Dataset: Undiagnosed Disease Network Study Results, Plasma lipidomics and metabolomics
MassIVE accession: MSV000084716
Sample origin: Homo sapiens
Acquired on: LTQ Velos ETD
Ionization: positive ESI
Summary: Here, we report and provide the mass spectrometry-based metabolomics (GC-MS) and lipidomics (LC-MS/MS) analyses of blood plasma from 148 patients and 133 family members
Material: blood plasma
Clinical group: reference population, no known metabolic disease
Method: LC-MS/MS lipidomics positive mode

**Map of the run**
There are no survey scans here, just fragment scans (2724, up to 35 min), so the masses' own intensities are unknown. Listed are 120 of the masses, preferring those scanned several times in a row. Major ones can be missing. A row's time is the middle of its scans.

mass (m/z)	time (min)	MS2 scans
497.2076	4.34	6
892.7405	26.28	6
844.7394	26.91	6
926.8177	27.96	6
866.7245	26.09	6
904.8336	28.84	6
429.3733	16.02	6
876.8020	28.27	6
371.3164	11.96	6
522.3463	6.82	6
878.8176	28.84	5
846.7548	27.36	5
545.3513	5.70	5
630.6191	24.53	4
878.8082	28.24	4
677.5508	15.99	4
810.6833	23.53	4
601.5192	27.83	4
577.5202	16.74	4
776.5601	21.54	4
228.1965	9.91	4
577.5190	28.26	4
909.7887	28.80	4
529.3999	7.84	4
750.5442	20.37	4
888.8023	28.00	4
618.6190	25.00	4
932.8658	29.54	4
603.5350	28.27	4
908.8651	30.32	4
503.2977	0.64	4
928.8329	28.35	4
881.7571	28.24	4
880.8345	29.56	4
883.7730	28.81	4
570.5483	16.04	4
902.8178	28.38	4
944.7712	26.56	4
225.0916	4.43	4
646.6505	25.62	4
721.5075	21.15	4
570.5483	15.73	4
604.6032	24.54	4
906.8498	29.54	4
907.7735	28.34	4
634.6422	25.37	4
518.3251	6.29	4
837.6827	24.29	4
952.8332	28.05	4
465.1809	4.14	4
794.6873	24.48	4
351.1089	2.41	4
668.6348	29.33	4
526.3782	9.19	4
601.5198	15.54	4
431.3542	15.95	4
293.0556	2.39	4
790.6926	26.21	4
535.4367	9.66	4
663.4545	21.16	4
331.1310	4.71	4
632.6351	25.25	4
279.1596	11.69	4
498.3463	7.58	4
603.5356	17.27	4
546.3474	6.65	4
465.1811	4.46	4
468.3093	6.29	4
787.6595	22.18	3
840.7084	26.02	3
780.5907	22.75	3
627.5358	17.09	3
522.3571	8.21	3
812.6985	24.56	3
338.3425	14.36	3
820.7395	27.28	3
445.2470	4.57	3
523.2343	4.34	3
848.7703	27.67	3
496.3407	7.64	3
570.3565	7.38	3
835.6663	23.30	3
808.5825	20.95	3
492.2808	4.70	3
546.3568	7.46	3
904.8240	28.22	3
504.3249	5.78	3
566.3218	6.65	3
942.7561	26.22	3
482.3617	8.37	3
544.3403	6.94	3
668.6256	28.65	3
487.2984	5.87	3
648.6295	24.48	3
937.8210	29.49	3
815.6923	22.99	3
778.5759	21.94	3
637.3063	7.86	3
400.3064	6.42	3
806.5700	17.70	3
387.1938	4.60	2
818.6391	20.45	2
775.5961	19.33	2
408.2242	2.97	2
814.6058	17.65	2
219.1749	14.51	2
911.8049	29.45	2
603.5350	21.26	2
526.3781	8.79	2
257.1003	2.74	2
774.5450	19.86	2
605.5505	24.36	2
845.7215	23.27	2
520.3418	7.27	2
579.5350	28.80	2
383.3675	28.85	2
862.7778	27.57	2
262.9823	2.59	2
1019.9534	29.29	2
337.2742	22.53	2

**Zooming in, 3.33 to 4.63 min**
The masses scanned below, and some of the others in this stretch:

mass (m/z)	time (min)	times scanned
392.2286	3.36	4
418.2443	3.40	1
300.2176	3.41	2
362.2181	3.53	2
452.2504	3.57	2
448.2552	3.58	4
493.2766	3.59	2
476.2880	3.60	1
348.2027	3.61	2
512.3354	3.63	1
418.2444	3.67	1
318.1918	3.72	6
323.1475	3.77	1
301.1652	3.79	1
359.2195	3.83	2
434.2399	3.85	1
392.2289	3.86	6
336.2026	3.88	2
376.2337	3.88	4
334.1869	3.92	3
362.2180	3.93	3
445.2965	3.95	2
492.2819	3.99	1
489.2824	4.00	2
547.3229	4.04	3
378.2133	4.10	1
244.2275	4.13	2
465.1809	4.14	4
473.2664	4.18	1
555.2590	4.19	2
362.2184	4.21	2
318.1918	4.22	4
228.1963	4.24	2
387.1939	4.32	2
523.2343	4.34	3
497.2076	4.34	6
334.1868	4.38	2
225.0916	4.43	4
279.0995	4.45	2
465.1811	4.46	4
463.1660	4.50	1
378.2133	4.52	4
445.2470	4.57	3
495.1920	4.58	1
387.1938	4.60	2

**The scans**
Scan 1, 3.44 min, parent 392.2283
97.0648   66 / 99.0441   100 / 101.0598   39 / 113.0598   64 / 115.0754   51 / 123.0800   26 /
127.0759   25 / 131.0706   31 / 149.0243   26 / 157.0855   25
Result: Tentative composition C18H34NO8+. Confidence 0.64.
Annotated peaks:
  97.0648 C6H9O+
  99.0441 C5H7O2+
  101.0598 C5H9O2+
  113.0598 C6H9O2+
  115.0754 C6H11O2+
  123.0800 C8H11O+
  127.0759 C7H11O2+
  131.0706 C6H11O3+
  149.0243 C8H5O3+
  157.0855 C8H13O3+

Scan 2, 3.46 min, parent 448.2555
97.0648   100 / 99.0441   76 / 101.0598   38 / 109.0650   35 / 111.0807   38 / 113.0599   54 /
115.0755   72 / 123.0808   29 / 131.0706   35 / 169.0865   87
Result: Tentative composition C21H38NO9+. Confidence 0.59.
Annotated peaks:
  97.0648 C6H9O+
  99.0441 C5H7O2+
  101.0598 C5H9O2+
  109.0650 C7H9O+
  111.0807 C7H11O+
  113.0599 C6H9O2+
  115.0755 C6H11O2+
  123.0808 C8H11O+
  131.0706 C6H11O3+
  169.0865 C9H13O3+

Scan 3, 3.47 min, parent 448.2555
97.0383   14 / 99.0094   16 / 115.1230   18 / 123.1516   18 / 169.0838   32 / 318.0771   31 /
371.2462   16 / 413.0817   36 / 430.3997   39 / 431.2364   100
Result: Tentative composition C21H38NO9+. A better scan would help confirm this. Much of the strong signal is not assigned to this ion.

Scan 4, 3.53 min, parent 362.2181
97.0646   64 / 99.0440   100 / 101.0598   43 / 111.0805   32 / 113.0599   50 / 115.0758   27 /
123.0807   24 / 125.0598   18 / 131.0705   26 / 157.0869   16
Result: Ion C17H32NO7+, likely [M+NH4]+ of C17H28O7; structure open. Confidence 0.78.
Annotated peaks:
  97.0646 C6H9O+
  99.0440 C5H7O2+
  101.0598 C5H9O2+
  111.0805 C7H11O+
  113.0599 C6H9O2+
  115.0758 C6H11O2+
  123.0807 C8H11O+
  125.0598 C7H9O2+
  131.0705 C6H11O3+
  157.0869 C8H13O3+

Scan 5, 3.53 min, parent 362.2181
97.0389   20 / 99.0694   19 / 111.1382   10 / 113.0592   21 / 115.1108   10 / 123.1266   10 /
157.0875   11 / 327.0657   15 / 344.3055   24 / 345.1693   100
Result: Composition C17H32NO7+; not identified further. A better scan would help confirm this. Much of the strong signal is not assigned to this ion.

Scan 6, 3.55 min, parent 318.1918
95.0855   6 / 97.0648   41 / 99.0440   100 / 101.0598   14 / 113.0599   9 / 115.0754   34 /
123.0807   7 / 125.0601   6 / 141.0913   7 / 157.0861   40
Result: Ion C15H28NO6+, likely [M+NH4]+ of C15H24O6; structure open. Confidence 0.87.
Possible structures for C15H24O6 [M+NH4]+ (probability):
  CC=COC1C(C2COC(C)(C)O2)OC2OC(C)(C)OC21 0.11
  something else 0.89
Annotated peaks:
  95.0855 C7H11+
  97.0648 C6H9O+
  99.0440 C5H7O2+
  101.0598 C5H9O2+
  113.0599 C6H9O2+
  115.0754 C6H11O2+
  123.0807 C8H11O+
  125.0601 C7H9O2+
  141.0913 C8H13O2+
  157.0861 C8H13O3+

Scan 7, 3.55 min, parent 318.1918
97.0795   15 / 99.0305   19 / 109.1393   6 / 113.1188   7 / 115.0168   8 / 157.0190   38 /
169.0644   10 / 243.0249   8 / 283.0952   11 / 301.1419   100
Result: Composition C15H28NO6+; not identified further. A better scan would help confirm this. Much of the strong signal is not assigned to this ion.

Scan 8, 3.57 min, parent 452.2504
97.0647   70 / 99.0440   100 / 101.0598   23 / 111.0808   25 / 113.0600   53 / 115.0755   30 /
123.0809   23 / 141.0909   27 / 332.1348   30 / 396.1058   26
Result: Low-mass fragments fit 123.0809 C8H11O+, 115.0755 C6H11O2+, 113.0600 C6H9O2+, 111.0808 C7H11O+, 101.0598 C5H9O2+.

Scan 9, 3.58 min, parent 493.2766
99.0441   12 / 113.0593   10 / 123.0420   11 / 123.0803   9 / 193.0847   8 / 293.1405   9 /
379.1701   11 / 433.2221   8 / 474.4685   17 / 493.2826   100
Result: Low-mass fragments fit 99.0441 C5H7O2+.

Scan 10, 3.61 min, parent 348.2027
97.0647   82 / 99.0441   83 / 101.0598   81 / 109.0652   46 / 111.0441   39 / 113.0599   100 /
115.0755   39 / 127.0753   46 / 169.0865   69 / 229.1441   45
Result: Ion C16H30NO7+, likely [M+NH4]+ of C16H26O7; structure open. Confidence 0.78.
Annotated peaks:
  97.0647 C6H9O+
  99.0441 C5H7O2+
  101.0598 C5H9O2+
  109.0652 C7H9O+
  111.0441 C6H7O2+
  113.0599 C6H9O2+
  115.0755 C6H11O2+
  127.0753 C7H11O2+
  169.0865 C9H13O3+
  229.1441 C12H21O4+

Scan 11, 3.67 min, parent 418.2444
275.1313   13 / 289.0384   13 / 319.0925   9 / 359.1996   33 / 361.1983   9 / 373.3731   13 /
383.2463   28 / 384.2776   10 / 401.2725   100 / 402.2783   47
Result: Composition C20H36NO8+; not identified further. A better scan would help confirm this. Much of the strong signal is not assigned to this ion.

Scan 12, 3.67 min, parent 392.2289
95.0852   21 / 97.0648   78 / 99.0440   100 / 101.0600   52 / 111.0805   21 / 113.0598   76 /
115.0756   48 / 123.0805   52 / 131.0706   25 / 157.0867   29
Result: Tentative composition C18H34NO8+. Confidence 0.64.
Annotated peaks:
  95.0852 C7H11+
  97.0648 C6H9O+
  99.0440 C5H7O2+
  101.0600 C5H9O2+
  111.0805 C7H11O+
  113.0598 C6H9O2+
  115.0756 C6H11O2+
  123.0805 C8H11O+
  131.0706 C6H11O3+
  157.0867 C8H13O3+

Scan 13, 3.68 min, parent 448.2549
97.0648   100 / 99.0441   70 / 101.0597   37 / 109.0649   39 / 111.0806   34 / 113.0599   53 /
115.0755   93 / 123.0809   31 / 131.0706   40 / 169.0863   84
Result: Tentative composition C21H38NO9+. Confidence 0.59.
Annotated peaks:
  97.0648 C6H9O+
  99.0441 C5H7O2+
  101.0597 C5H9O2+
  109.0649 C7H9O+
  111.0806 C7H11O+
  113.0599 C6H9O2+
  115.0755 C6H11O2+
  123.0809 C8H11O+
  131.0706 C6H11O3+
  169.0863 C9H13O3+

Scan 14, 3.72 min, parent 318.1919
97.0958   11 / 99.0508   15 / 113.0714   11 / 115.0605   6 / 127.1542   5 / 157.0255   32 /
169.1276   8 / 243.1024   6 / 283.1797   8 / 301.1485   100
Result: Composition C15H28NO6+; not identified further. A better scan would help confirm this. Much of the strong signal is not assigned to this ion.

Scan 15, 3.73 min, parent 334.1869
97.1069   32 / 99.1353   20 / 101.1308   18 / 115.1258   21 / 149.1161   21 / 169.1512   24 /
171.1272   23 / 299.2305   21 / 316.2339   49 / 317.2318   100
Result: Composition C15H28NO7+; not identified further. A better scan would help confirm this. Much of the strong signal is not assigned to this ion.

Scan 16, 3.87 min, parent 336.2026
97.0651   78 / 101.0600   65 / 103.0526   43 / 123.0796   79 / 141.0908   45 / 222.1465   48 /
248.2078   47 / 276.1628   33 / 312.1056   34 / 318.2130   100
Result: Tentative composition C15H30NO7+. Another ion of the same compound would help confirm this.

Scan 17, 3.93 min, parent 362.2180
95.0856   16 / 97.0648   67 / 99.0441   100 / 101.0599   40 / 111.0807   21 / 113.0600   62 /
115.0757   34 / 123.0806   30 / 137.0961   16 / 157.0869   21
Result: Ion C17H32NO7+, likely [M+NH4]+ of C17H28O7; structure open. Confidence 0.79.
Annotated peaks:
  95.0856 C7H11+
  97.0648 C6H9O+
  99.0441 C5H7O2+
  101.0599 C5H9O2+
  111.0807 C7H11O+
  113.0600 C6H9O2+
  115.0757 C6H11O2+
  123.0806 C8H11O+
  137.0961 C9H13O+
  157.0869 C8H13O3+

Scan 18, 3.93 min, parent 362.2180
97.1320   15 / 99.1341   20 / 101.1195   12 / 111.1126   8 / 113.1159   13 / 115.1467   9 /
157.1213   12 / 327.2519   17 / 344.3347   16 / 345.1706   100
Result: Composition C17H32NO7+; not identified further. A better scan would help confirm this. Much of the strong signal is not assigned to this ion.

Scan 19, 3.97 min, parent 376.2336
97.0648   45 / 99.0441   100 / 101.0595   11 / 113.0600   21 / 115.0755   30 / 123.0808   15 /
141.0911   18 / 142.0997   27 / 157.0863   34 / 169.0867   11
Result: Candidate ion formulas, none certain: C18H34NO7+ 0.87. Assuming C18H34NO7+: peaks explained: 169.0867 C9H13O3+, 157.0863 C8H13O3+, 141.0911 C8H13O2+, 123.0808 C8H11O+, 115.0755 C6H11O2+, 113.0600 C6H9O2+, 101.0595 C5H9O2+, 99.0441 C5H7O2+, 97.0648 C6H9O+.

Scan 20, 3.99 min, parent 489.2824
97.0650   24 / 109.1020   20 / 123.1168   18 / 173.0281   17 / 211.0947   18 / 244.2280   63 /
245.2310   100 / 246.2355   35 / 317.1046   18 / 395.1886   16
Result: Low-mass fragments fit 123.1168 C9H15+, 109.1020 C8H13+, 97.0650 C6H9O+.

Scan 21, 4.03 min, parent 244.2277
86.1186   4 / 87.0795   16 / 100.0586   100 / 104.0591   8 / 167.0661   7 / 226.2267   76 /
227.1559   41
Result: Tentative composition C14H30NO2+. Much of the strong signal is not assigned to this ion.

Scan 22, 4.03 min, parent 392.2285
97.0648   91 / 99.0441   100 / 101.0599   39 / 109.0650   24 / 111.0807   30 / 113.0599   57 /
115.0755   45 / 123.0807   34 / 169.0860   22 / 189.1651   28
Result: Tentative composition C18H34NO8+. Confidence 0.64.
Annotated peaks:
  97.0648 C6H9O+
  99.0441 C5H7O2+
  101.0599 C5H9O2+
  109.0650 C7H9O+
  111.0807 C7H11O+
  113.0599 C6H9O2+
  115.0755 C6H11O2+
  123.0807 C8H11O+
  169.0860 C9H13O3+
  189.1651 C14H21+

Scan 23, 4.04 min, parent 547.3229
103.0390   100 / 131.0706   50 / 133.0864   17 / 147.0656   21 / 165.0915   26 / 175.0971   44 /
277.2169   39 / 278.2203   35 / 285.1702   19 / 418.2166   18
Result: Candidate ion formulas, none certain: C26H47N2O10+ 0.40. Low-mass fragments fit 147.0656 C6H11O4+, 133.0864 C6H13O3+, 131.0706 C6H11O3+, 103.0390 C4H7O3+.

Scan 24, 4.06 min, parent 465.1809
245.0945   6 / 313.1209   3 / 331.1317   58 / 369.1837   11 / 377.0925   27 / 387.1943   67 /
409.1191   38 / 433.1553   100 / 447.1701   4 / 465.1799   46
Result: Candidate ion formulas, none certain: C20H35O8P2+ 0.68. If right, neutral C20H34O8P2, [M+H]+. Assuming C20H35O8P2+: peaks explained: 433.1553 C19H31O7P2+, 409.1191 C16H27O8P2+, 377.0925 C15H23O7P2+, 369.1837 C19H30O5P+, 245.0945 C11H18O4P+. Mass differences fit CH4O to 433.1553, C4H8 to 409.1191.

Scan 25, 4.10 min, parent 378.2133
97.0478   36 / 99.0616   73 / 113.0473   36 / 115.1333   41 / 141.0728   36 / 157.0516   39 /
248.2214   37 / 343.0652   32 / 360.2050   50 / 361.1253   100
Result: Tentative composition C17H32NO8+. A better scan would help confirm this. Much of the strong signal is not assigned to this ion.

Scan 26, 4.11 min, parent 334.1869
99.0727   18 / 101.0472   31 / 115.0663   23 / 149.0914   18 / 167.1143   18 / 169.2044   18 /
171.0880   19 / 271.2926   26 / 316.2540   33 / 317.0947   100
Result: Composition C15H28NO7+; not identified further. A better scan would help confirm this. Much of the strong signal is not assigned to this ion.

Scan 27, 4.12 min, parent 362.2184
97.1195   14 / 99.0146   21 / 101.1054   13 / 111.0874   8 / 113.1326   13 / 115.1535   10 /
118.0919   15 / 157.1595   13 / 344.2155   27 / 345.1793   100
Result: Composition C17H32NO7+; not identified further. A better scan would help confirm this.

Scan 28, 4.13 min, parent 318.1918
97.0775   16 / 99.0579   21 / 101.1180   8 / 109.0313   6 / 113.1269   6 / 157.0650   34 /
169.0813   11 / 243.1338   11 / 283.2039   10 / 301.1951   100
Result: Composition C15H28NO6+; not identified further. A better scan would help confirm this. Much of the strong signal is not assigned to this ion.

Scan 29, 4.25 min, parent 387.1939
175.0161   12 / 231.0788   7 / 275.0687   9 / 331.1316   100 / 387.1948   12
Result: Candidate ion formulas, none certain: C19H32O6P+ 0.56; C24H28NaO3+ 0.09. If right, neutral C19H31O6P, [M+H]+. Assuming C19H32O6P+: fragment formulas: 331.1316 C15H24O6P+, 275.0687 C11H16O6P+, 231.0788 C10H16O4P+, 175.0161 C6H8O4P+. Mass differences fit C4H8 to 331.1316.

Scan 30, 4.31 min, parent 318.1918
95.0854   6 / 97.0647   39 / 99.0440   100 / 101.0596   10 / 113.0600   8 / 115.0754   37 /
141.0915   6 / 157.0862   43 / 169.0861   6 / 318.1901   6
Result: Ion C15H28NO6+, likely [M+NH4]+ of C15H24O6; structure open. Confidence 0.87.
Possible structures for C15H24O6 [M+NH4]+ (probability):
  CC=COC1C(C2COC(C)(C)O2)OC2OC(C)(C)OC21 0.11
  something else 0.89
Annotated peaks:
  95.0854 C7H11+
  97.0647 C6H9O+
  99.0440 C5H7O2+
  101.0596 C5H9O2+
  113.0600 C6H9O2+
  115.0754 C6H11O2+
  141.0915 C8H13O2+
  157.0862 C8H13O3+
  169.0861 C9H13O3+
  318.1901 C15H28NO6+ precursor

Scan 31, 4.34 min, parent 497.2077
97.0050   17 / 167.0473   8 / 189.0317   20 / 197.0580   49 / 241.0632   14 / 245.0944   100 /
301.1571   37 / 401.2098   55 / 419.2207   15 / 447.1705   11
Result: Tentative composition C21H39O9P2+. Confidence 0.51.
Annotated peaks:
  97.0050 CH6O3P+
  167.0473 C5H12O4P+
  189.0317 C7H10O4P+
  197.0580 C6H14O5P+
  241.0632 C11H14O4P+
  245.0944 C11H18O4P+
  301.1571 C15H26O4P+
  401.2098 C20H34O6P+
  447.1705 C20H33O7P2+

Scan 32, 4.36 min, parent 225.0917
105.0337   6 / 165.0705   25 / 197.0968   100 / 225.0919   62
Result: [M+H-H2O]+ of C15H14O3; best candidate, uncertain: methyl 2-hydroxy-2,2-diphenylacetate, COC(=O)C(O)(c1ccccc1)c1ccccc1. Confidence 0.69.
Possible structures for C15H14O3 [M+H-H2O]+ (probability):
  methyl 2-hydroxy-2,2-diphenylacetate, COC(=O)C(O)(c1ccccc1)c1ccccc1 0.69
  something else 0.31
Annotated peaks:
  105.0337 C7H5O+
  165.0705 C13H9+
  197.0968 C14H13O+
  225.0919 C15H13O2+ precursor

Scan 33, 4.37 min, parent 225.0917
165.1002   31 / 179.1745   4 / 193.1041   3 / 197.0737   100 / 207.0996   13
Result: Tentative composition C15H13O2+. A better scan would help confirm this. Much of the strong signal is not assigned to this ion.

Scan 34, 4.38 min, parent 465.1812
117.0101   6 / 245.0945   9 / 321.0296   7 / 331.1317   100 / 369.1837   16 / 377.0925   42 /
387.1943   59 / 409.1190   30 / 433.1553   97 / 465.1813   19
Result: Candidate ion formulas, none certain: C20H35O8P2+ 0.60. If right, neutral C20H34O8P2, [M+H]+. Assuming C20H35O8P2+: assigned ions: 433.1553 C19H31O7P2+, 409.1190 C16H27O8P2+, 377.0925 C15H23O7P2+, 369.1837 C19H30O5P+, 321.0296 C11H15O7P2+, 245.0945 C11H18O4P+. Mass differences fit CH4O to 433.1553, C4H8 to 409.1190.

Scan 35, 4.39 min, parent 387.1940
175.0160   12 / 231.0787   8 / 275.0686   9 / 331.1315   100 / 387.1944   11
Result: Candidate ion formulas, none certain: C19H32O6P+ 0.51. If right, neutral C19H31O6P, [M+H]+. Assuming C19H32O6P+: assigned product ions: 331.1315 C15H24O6P+, 275.0686 C11H16O6P+, 231.0787 C10H16O4P+, 175.0160 C6H8O4P+. Mass differences fit C4H8 to 331.1315.

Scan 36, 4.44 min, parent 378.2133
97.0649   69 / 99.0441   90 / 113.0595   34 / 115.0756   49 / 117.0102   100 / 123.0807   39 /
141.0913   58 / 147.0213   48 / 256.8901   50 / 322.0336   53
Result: Tentative composition C17H32NO8+. A better scan would help confirm this.

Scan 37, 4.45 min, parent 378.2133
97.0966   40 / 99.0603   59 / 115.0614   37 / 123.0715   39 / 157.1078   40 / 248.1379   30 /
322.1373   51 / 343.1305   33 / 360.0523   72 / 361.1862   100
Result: Tentative composition C17H32NO8+. A better scan would help confirm this. Much of the strong signal is not assigned to this ion.

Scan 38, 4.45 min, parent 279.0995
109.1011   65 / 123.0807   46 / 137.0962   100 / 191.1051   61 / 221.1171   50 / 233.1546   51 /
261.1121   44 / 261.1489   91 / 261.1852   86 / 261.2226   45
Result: Low-mass fragments fit 137.0962 C9H13O+, 123.0807 C8H11O+, 109.1011 C8H13+.

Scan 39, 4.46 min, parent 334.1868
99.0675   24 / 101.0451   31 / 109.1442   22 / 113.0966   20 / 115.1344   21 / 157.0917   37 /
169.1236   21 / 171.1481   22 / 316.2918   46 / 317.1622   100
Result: Tentative composition C15H28NO7+. A better scan would help confirm this.

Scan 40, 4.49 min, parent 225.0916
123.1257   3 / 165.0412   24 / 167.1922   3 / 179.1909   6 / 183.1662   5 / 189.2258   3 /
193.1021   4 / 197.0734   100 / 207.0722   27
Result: Composition C15H13O2+; not identified further. A better scan would help confirm this. Much of the strong signal is not assigned to this ion.

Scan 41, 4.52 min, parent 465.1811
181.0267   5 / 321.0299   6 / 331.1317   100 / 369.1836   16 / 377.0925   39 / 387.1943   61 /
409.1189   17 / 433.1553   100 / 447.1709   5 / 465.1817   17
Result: Candidate ion formulas, none certain: C20H35O8P2+ 0.62. If right, neutral C20H34O8P2, [M+H]+. Assuming C20H35O8P2+: fragment formulas: 447.1709 C20H33O7P2+, 433.1553 C19H31O7P2+, 409.1189 C16H27O8P2+, 377.0925 C15H23O7P2+, 369.1836 C19H30O5P+, 321.0299 C11H15O7P2+, 181.0267 C5H10O5P+. Mass differences fit CH4O to 433.1553, C4H8 to 409.1189.

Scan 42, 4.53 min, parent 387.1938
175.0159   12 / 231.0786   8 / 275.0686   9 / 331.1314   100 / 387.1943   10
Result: Candidate ion formulas, none certain: C19H32O6P+ 0.55; C24H28NaO3+ 0.09. If right, neutral C19H31O6P, [M+H]+. Assuming C19H32O6P+: assigned ions: 331.1314 C15H24O6P+, 275.0686 C11H16O6P+, 231.0786 C10H16O4P+, 175.0159 C6H8O4P+. Mass differences fit C4H8 to 331.1314.

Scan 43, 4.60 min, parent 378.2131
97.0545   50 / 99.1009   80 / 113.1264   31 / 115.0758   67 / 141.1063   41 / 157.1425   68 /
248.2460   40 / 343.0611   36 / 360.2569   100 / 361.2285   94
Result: Tentative composition C17H32NO8+. A better scan would help confirm this. Much of the strong signal is not assigned to this ion.

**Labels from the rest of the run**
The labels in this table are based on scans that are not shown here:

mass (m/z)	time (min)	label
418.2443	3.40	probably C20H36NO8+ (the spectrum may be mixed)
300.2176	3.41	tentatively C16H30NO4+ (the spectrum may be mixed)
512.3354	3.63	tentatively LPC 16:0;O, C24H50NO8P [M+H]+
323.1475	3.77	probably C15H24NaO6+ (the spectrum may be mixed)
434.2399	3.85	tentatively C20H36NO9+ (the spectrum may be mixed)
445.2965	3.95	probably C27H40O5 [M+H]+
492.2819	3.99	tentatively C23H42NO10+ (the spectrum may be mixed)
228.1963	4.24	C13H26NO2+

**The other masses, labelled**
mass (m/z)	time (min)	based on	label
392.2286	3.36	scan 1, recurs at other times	tentatively C18H34NO8+ (perhaps background, or a peak's tail)
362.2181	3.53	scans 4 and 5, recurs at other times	probably C17H28O7 [M+NH4]+ (perhaps background, or a peak's tail)
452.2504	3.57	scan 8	unlabelled
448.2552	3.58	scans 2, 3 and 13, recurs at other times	tentatively C21H38NO9+ (perhaps background, or a peak's tail)
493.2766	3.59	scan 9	unlabelled
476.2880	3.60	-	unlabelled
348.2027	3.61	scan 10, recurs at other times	probably C16H26O7 [M+NH4]+ (perhaps background, or a peak's tail)
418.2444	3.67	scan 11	probably C20H36NO8+ (the spectrum may be mixed)
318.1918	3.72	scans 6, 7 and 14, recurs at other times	probably C15H24O6 [M+NH4]+ (perhaps background, or a peak's tail)
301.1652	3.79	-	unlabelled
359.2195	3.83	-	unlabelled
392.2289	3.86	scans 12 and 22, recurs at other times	tentatively C18H34NO8+ (perhaps background, or a peak's tail)
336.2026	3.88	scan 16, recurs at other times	tentatively C15H30NO7+ (perhaps background, or a peak's tail)
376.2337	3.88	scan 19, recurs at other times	unlabelled (perhaps background, or a peak's tail)
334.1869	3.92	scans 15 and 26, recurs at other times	probably C15H28NO7+ (the spectrum may be mixed) (perhaps background, or a peak's tail)
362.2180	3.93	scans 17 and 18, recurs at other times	probably C17H28O7 [M+NH4]+ (perhaps background, or a peak's tail)
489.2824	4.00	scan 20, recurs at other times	unlabelled (perhaps background, or a peak's tail)
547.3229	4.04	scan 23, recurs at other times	unlabelled (perhaps background, or a peak's tail)
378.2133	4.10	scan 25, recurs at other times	tentatively C17H32NO8+ (the spectrum may be mixed) (perhaps background, or a peak's tail)
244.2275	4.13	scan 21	tentatively C14H30NO2+ (the spectrum may be mixed)
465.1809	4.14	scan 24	unlabelled
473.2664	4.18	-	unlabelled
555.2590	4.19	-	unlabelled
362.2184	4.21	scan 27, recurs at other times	probably C17H32NO7+ (perhaps background, or a peak's tail)
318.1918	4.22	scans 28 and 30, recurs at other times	probably C15H24O6 [M+NH4]+ (perhaps background, or a peak's tail)
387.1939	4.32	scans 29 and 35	unlabelled
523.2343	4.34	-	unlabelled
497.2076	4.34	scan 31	tentatively C21H39O9P2+
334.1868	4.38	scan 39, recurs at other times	tentatively C15H28NO7+ (perhaps background, or a peak's tail)
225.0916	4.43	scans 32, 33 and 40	tentatively methyl 2-hydroxy-2,2-diphenylacetate, C15H14O3 [M+H-H2O]+
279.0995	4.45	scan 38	unlabelled
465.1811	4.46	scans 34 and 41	unlabelled
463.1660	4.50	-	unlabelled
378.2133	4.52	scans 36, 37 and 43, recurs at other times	tentatively C17H32NO8+ (perhaps background, or a peak's tail)
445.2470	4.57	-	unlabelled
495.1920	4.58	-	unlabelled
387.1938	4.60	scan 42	unlabelled